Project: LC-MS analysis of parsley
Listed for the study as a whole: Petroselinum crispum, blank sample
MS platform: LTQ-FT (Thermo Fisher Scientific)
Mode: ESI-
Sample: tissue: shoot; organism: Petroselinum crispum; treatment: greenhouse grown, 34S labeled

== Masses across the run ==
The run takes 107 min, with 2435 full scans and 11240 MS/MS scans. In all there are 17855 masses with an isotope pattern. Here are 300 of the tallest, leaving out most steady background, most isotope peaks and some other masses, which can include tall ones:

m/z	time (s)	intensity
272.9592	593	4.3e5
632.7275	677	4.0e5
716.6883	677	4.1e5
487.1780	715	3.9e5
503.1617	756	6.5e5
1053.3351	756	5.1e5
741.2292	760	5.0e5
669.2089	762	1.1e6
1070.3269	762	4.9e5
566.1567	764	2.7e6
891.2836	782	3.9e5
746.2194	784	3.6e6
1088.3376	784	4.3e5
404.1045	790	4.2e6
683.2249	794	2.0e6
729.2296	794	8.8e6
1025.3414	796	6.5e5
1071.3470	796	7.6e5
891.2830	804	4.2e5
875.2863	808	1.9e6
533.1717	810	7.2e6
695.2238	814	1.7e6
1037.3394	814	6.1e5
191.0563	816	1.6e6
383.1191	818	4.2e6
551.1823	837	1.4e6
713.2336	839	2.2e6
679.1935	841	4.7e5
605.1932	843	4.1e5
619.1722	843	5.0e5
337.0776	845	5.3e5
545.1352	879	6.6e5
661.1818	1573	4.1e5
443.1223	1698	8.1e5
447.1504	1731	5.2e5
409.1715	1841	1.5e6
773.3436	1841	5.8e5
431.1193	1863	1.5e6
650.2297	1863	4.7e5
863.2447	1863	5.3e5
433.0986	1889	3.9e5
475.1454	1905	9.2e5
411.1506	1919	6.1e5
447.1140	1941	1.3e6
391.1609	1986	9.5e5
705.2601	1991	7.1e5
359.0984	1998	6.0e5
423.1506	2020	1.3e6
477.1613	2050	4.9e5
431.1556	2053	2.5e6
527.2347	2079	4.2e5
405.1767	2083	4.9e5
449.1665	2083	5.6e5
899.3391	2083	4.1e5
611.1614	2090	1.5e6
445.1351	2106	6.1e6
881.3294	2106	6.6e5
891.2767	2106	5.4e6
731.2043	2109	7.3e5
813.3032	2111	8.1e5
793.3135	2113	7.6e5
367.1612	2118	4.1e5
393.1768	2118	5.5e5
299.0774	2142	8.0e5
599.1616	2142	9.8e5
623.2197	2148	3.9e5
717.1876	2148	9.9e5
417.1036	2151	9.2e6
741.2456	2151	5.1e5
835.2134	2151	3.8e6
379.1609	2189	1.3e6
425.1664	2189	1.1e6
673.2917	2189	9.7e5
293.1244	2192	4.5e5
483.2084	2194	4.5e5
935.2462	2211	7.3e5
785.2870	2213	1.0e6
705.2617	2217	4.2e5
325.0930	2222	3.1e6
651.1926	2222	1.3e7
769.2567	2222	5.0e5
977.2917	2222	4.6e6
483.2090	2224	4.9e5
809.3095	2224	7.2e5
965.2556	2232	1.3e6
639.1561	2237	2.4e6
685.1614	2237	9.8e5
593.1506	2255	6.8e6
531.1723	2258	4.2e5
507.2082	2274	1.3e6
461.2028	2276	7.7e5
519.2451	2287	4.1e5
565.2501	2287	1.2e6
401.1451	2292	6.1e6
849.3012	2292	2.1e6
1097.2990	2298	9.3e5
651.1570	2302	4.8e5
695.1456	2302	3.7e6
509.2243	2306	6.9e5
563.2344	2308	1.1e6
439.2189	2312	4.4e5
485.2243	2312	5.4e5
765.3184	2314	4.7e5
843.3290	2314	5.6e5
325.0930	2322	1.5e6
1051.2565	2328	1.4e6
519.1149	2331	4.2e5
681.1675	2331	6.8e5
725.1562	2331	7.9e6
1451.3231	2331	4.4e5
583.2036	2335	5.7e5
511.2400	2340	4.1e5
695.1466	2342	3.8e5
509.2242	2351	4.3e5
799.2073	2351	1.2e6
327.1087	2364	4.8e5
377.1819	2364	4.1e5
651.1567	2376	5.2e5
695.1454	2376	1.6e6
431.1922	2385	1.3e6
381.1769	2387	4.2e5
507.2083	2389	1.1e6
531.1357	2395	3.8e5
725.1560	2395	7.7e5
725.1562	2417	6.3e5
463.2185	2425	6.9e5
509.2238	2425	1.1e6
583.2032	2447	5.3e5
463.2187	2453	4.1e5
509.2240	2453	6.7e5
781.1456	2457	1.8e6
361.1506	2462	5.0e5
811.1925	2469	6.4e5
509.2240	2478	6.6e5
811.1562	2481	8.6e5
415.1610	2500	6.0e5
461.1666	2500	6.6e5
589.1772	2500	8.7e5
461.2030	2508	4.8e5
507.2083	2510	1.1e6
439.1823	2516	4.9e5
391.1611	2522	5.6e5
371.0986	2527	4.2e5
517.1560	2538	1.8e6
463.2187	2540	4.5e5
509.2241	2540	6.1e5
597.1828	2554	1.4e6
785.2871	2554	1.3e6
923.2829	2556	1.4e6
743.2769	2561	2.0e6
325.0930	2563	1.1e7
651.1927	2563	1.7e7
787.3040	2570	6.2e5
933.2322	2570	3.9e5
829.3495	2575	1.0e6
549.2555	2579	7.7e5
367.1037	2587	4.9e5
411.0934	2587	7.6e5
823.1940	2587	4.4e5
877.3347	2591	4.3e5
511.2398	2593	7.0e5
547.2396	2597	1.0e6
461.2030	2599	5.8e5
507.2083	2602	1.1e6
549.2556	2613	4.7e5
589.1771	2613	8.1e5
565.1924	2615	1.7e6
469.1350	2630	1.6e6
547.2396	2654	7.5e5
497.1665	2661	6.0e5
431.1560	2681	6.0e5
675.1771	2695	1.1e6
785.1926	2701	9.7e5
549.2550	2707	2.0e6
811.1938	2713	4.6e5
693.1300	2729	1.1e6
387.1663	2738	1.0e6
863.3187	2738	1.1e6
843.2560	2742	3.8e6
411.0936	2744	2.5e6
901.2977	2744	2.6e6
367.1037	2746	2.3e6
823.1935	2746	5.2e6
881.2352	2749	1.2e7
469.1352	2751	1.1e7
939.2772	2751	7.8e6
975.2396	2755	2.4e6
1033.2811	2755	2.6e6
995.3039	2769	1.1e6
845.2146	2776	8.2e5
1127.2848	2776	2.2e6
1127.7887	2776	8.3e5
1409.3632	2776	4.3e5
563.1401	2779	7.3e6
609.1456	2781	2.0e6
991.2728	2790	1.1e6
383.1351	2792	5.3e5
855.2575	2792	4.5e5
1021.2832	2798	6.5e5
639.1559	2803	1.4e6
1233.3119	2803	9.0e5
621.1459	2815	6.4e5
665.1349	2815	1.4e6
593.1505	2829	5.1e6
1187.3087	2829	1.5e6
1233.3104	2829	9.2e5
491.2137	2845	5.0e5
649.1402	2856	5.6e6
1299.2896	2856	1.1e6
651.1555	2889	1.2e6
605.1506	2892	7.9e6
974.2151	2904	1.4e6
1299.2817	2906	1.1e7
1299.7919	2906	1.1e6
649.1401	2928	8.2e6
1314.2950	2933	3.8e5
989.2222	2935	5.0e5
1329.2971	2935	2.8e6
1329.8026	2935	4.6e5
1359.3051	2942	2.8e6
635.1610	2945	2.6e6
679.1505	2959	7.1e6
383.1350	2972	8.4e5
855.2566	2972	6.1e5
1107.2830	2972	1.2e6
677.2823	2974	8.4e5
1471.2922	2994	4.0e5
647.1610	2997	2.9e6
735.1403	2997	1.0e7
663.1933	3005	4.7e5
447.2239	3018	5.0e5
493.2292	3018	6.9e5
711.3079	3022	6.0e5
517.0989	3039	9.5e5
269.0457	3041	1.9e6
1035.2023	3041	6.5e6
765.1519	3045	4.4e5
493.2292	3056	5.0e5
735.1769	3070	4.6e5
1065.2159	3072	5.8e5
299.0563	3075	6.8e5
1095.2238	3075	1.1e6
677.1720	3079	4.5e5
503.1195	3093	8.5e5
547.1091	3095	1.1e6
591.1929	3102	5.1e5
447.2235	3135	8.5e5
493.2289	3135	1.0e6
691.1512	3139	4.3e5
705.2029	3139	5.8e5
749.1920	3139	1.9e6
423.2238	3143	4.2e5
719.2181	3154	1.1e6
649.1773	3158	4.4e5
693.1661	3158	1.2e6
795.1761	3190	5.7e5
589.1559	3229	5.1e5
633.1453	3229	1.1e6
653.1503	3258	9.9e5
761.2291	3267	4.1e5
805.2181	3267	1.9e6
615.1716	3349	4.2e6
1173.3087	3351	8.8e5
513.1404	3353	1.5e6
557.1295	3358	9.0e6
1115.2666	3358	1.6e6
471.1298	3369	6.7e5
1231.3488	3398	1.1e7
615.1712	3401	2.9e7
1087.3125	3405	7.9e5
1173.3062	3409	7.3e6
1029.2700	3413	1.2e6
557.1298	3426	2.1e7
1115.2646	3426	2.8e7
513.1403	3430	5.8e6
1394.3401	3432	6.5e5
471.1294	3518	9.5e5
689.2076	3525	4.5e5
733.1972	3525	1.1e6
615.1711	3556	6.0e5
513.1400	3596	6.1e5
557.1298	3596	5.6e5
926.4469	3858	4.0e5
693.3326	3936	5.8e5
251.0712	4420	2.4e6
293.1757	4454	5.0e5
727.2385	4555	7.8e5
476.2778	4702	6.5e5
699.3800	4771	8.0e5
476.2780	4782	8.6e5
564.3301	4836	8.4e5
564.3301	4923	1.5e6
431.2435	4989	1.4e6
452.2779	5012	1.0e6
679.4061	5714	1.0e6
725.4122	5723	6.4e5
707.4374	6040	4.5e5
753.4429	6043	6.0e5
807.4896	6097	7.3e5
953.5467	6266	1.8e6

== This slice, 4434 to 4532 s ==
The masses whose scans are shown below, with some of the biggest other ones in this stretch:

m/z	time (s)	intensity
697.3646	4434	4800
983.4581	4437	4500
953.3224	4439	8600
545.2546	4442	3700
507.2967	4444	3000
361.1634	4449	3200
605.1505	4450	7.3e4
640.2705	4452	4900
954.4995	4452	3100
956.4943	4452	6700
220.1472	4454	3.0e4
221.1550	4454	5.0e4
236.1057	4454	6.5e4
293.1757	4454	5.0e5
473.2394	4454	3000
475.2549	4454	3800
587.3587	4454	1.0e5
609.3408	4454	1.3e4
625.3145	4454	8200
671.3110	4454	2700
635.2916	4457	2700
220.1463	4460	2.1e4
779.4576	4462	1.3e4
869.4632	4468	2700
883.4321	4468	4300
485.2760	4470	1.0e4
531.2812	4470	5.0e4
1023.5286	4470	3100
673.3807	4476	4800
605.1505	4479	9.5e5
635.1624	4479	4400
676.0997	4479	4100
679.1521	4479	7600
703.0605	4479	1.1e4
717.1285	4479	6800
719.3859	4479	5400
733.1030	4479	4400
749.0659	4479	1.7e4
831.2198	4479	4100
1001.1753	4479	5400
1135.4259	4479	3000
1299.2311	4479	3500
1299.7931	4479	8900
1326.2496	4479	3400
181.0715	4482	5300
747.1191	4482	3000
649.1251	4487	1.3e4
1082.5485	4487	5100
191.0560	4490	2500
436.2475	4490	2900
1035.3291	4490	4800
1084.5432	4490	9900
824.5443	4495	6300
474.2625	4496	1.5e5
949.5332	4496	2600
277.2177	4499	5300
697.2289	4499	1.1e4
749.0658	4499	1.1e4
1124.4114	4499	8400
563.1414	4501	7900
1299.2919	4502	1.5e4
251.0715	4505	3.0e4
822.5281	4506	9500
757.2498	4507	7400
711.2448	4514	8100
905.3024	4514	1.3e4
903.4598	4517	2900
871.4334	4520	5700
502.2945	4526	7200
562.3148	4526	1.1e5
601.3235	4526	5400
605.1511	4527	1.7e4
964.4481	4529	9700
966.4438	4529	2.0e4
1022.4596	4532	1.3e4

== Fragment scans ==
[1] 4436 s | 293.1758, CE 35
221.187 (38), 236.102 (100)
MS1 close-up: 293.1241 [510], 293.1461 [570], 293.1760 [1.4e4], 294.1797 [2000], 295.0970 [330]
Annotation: Ion formula C17H25O4-; adduct and structure open. Some main peaks are unassigned, so the spectrum may be mixed.

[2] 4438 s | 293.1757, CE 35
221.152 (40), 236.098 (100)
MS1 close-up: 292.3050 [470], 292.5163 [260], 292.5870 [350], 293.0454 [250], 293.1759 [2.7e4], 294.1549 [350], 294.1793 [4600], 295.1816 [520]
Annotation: Tentative composition C17H25O4-. Some main peaks are unassigned, so the spectrum may be mixed.

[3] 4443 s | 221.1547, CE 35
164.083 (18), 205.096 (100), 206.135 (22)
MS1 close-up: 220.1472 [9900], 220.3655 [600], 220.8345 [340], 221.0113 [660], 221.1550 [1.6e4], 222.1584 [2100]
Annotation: Tentative composition C14H21O2-. Some main peaks are unassigned, so the spectrum may be mixed.

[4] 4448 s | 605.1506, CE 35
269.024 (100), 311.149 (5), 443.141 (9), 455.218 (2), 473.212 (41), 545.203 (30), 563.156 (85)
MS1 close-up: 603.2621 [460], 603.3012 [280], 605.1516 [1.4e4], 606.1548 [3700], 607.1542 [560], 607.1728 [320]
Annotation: Tentative composition C28H29O15-. This scan alone may not settle the call. Some main peaks are unassigned, so the spectrum may be mixed.

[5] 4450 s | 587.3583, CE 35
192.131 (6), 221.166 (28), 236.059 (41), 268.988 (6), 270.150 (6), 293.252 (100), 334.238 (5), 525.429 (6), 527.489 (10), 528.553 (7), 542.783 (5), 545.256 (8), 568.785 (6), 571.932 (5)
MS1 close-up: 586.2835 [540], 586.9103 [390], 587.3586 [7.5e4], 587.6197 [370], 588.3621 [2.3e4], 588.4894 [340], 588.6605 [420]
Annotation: Tentative composition C34H51O8-. This scan alone may not settle the call. Some main peaks are unassigned, so the spectrum may be mixed.

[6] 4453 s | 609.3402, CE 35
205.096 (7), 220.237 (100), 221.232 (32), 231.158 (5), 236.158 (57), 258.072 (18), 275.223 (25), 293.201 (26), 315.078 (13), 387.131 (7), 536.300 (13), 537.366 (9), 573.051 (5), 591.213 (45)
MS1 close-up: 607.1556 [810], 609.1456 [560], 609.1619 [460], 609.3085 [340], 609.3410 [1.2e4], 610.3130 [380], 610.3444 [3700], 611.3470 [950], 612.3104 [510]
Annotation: Tentative composition C34H50NaO8-. This ion alone may not settle the call. Some main peaks are unassigned, so the spectrum may be mixed.

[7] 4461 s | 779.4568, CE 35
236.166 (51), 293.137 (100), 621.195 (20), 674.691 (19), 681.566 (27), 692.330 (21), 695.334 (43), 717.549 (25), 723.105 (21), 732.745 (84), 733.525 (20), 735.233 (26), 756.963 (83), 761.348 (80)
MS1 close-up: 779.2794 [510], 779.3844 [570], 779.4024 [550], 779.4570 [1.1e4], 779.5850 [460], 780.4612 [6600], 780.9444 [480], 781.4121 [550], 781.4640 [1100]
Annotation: Tentative composition C42H67O13-. This scan alone may not settle the call. Some main peaks are unassigned, so the spectrum may be mixed.

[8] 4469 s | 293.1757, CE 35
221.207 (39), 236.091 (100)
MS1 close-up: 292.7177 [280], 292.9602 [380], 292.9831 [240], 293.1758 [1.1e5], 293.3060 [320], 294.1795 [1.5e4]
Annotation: Tentative composition C17H25O4-. This scan alone may not settle the call. Some main peaks are unassigned, so the spectrum may be mixed.

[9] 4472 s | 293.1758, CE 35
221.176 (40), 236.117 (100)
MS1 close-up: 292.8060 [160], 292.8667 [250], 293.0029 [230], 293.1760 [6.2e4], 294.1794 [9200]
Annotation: Tentative composition C17H25O4-. This scan alone may not settle the call. Some main peaks are unassigned, so the spectrum may be mixed.

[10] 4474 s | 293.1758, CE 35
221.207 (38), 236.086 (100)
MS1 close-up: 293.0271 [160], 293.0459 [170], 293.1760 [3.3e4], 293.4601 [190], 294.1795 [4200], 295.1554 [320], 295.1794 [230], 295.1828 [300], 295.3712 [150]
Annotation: Ion formula C17H25O4-; adduct and structure open. This scan alone may not settle the call. Some main peaks are unassigned, so the spectrum may be mixed.

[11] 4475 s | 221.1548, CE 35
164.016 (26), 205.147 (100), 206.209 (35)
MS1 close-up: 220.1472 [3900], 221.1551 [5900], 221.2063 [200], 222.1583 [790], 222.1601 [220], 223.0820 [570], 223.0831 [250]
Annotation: Tentative composition C14H21O2-. Some main peaks are unassigned, so the spectrum may be mixed.

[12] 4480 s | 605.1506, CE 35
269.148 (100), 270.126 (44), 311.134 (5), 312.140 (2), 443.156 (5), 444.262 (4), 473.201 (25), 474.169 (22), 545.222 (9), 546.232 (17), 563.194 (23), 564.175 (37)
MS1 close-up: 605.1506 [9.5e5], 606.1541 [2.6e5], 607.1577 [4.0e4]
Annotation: Tentative composition C28H29O15-. This scan alone may not settle the call. Some main peaks are unassigned, so the spectrum may be mixed.

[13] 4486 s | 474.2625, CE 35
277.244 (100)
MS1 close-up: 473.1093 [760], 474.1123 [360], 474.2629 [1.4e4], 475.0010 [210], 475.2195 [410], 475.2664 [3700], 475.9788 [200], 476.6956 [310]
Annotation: Tentative composition C23H41NO7P-. This scan alone may not settle the call.

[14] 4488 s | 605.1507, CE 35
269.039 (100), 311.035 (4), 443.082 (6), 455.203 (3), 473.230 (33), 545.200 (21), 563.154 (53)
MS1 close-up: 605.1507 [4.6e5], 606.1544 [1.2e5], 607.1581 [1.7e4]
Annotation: Ion formula C28H29O15-; adduct and structure open. This scan alone may not settle the call. Some main peaks are unassigned, so the spectrum may be mixed.

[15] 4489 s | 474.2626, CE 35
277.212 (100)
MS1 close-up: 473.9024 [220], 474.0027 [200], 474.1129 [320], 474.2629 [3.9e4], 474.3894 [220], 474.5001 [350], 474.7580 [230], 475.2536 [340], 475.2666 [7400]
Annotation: Tentative composition C23H41NO7P-. This scan alone may not settle the call.

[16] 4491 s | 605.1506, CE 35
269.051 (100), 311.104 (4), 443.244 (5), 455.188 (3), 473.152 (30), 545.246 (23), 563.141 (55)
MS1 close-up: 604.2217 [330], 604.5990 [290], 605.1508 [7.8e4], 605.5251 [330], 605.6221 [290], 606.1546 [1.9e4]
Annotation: C28H29O15-; most likely C28H30O15 as [M-H]-. No structure assigned. Confidence 0.95.
Chance of each structure for C28H30O15 [M-H]-: 6''-Acetylapiin, CC(=O)OCC1OC(Oc2cc(O)c3c(=O)cc(-c4ccc(O)cc4)oc3c2)C(OC2OCC(O)(CO)C2O)C(O)C1O, p=8% | CC(=O)OC1C(Oc2cc(O)c3c(=O)cc(-c4ccc(O)cc4)oc3c2)OC(COC2OCC(O)(CO)C2O)C(O)C1O, p=5% | something else, p=87%
Peak assignments: m/z 269.051 C8H13O10- | m/z 563.141 C26H27O14- loss of C2H2O

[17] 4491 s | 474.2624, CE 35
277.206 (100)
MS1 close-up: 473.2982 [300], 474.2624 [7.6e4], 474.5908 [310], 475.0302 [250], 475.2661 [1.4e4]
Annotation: Tentative composition C23H41NO7P-. This scan alone may not settle the call.

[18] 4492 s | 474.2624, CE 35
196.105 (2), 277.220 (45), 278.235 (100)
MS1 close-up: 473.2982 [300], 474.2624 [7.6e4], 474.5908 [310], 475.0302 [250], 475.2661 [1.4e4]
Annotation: Tentative composition C23H41NO7P-. This scan alone may not settle the call.

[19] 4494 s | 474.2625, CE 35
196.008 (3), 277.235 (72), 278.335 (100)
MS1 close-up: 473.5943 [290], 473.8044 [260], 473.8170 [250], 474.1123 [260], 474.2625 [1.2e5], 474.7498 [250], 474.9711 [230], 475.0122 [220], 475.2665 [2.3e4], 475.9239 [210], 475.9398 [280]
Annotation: Tentative composition C23H41NO7P-. This scan alone may not settle the call. Some main peaks are unassigned, so the spectrum may be mixed.

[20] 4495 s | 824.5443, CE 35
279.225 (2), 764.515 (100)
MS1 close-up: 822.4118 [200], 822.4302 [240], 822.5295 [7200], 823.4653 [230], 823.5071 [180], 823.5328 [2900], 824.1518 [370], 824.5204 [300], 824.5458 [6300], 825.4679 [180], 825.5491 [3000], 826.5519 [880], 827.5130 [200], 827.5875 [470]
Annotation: Tentative composition C45H79NO10P-. Some main peaks are unassigned, so the spectrum may be mixed.

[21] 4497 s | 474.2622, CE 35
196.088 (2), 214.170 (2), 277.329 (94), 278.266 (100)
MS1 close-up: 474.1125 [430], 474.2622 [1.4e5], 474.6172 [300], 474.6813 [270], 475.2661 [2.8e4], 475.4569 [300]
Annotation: Tentative composition C23H41NO7P-. This scan alone may not settle the call.

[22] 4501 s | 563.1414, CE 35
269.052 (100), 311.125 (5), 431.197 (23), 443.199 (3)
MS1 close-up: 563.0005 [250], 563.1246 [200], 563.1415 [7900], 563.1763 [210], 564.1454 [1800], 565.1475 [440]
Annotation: Tentative composition C26H27O14-. Confidence 0.58.
Peak assignments: m/z 269.052 C8H13O10-

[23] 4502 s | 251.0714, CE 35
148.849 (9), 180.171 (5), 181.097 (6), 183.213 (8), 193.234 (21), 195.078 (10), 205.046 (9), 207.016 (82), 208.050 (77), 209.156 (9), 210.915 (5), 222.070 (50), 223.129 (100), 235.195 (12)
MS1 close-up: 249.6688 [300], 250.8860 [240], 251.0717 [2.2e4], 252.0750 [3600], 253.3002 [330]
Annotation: Tentative composition C16H11O3-. This scan alone may not settle the call.

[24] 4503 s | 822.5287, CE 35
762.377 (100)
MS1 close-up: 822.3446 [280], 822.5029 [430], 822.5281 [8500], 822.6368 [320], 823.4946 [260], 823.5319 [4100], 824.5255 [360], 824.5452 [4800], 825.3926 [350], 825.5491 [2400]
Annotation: Tentative composition C45H77NO10P-. Some main peaks are unassigned, so the spectrum may be mixed.

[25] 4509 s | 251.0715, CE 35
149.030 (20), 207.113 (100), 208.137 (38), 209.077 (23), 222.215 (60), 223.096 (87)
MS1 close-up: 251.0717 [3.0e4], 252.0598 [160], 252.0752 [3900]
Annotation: Tentative composition C16H11O3-. This scan alone may not settle the call.

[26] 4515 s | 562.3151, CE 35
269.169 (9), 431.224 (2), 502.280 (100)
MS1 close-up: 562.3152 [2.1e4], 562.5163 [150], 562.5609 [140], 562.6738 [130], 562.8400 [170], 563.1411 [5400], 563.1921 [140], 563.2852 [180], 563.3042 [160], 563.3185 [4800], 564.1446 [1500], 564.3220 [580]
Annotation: Tentative composition C27H49NO9P-. This scan alone may not settle the call. Some main peaks are unassigned, so the spectrum may be mixed.

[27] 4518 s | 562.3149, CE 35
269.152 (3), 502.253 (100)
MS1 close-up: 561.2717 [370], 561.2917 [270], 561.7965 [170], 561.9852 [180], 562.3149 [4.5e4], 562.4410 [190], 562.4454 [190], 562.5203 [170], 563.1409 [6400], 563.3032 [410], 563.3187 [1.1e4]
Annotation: Tentative composition C27H49NO9P-. This scan alone may not settle the call.

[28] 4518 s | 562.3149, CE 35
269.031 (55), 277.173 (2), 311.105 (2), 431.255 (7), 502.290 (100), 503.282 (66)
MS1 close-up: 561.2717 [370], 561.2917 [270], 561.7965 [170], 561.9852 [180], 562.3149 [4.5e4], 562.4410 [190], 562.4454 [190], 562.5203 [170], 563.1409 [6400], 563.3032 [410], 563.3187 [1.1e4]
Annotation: Tentative composition C27H49NO9P-. This scan alone may not settle the call.

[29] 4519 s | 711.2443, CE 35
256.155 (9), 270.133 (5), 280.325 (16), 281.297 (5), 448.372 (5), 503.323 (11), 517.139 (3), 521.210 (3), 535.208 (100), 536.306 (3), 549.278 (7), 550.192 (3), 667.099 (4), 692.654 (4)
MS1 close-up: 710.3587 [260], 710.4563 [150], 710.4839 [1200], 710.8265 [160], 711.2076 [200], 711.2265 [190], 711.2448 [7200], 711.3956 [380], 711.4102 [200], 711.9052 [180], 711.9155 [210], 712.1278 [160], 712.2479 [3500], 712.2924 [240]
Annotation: Tentative composition C40H39O12-.

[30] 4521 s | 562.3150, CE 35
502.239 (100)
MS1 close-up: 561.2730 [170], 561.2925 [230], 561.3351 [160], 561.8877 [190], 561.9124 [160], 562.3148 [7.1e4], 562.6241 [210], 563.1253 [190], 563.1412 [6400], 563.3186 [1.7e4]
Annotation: Tentative composition C27H49NO9P-. Some main peaks are unassigned, so the spectrum may be mixed.

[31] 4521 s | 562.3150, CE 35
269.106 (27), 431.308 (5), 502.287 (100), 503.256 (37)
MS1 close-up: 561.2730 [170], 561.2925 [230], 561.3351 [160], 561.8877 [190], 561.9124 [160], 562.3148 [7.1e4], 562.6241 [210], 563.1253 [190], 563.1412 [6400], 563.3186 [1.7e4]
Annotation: Tentative composition C27H49NO9P-. This scan alone may not settle the call. Some main peaks are unassigned, so the spectrum may be mixed.

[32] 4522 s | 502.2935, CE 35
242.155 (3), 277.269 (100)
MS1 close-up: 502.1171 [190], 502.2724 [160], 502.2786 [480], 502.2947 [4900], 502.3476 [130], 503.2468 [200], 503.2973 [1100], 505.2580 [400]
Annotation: Tentative composition C25H45NO7P-. This ion alone may not settle the call.

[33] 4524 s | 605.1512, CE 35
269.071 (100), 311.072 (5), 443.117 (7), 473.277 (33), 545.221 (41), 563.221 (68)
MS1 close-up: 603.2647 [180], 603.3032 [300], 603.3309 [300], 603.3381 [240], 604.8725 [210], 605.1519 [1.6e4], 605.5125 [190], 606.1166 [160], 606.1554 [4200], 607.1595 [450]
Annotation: Tentative composition C28H29O15-. Some main peaks are unassigned, so the spectrum may be mixed.

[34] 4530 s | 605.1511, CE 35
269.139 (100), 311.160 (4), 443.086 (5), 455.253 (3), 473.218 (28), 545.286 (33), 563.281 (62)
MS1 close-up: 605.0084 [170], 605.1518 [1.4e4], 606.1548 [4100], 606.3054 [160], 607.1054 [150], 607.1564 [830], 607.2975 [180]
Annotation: Tentative composition C28H29O15-. Some main peaks are unassigned, so the spectrum may be mixed.

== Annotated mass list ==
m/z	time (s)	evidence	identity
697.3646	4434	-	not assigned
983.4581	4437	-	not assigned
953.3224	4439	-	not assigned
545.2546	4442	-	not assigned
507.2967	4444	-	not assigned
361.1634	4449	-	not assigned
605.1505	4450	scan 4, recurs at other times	tentatively C28H29O15- (the spectrum may be mixed) (perhaps background, or a peak's tail)
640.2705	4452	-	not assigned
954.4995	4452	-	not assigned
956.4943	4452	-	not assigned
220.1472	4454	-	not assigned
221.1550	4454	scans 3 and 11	tentatively C14H21O2- (the spectrum may be mixed)
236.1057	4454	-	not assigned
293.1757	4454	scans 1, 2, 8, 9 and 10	probably C17H25O4- (the spectrum may be mixed)
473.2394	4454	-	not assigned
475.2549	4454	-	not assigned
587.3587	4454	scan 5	tentatively C34H51O8- (the spectrum may be mixed)
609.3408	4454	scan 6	tentatively C34H50NaO8- (the spectrum may be mixed)
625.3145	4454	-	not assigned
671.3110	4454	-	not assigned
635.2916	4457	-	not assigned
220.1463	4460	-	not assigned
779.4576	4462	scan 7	tentatively C42H67O13- (the spectrum may be mixed)
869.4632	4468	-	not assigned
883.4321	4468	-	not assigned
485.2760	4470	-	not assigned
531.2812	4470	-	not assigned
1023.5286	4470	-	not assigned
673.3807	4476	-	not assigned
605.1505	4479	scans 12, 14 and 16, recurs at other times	probably C28H30O15 [M-H]- (perhaps background, or a peak's tail)
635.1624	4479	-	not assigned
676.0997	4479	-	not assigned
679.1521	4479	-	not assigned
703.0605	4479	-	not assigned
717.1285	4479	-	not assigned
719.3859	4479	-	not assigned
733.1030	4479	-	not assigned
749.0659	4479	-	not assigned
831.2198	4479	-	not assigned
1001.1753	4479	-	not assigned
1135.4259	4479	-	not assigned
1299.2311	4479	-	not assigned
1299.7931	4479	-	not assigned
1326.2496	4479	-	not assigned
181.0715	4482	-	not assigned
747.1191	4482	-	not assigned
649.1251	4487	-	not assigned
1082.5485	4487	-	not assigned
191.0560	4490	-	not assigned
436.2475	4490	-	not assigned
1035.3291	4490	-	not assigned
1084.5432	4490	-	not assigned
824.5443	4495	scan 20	tentatively C45H79NO10P- (the spectrum may be mixed)
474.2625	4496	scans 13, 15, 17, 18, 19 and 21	tentatively C23H41NO7P-
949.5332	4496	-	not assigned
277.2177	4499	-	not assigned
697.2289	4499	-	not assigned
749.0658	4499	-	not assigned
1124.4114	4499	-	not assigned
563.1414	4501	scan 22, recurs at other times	tentatively C26H27O14- (perhaps background, or a peak's tail)
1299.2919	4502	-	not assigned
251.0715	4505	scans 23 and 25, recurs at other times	tentatively C16H11O3- (perhaps background, or a peak's tail)
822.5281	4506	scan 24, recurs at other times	tentatively C45H77NO10P- (the spectrum may be mixed) (perhaps background, or a peak's tail)
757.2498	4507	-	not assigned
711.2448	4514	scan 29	tentatively C40H39O12-
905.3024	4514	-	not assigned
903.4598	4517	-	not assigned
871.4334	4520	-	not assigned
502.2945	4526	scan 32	tentatively C25H45NO7P-
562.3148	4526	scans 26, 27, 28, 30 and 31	tentatively C27H49NO9P- (the spectrum may be mixed)
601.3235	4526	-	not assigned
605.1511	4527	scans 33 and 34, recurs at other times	tentatively C28H29O15- (the spectrum may be mixed) (perhaps background, or a peak's tail)
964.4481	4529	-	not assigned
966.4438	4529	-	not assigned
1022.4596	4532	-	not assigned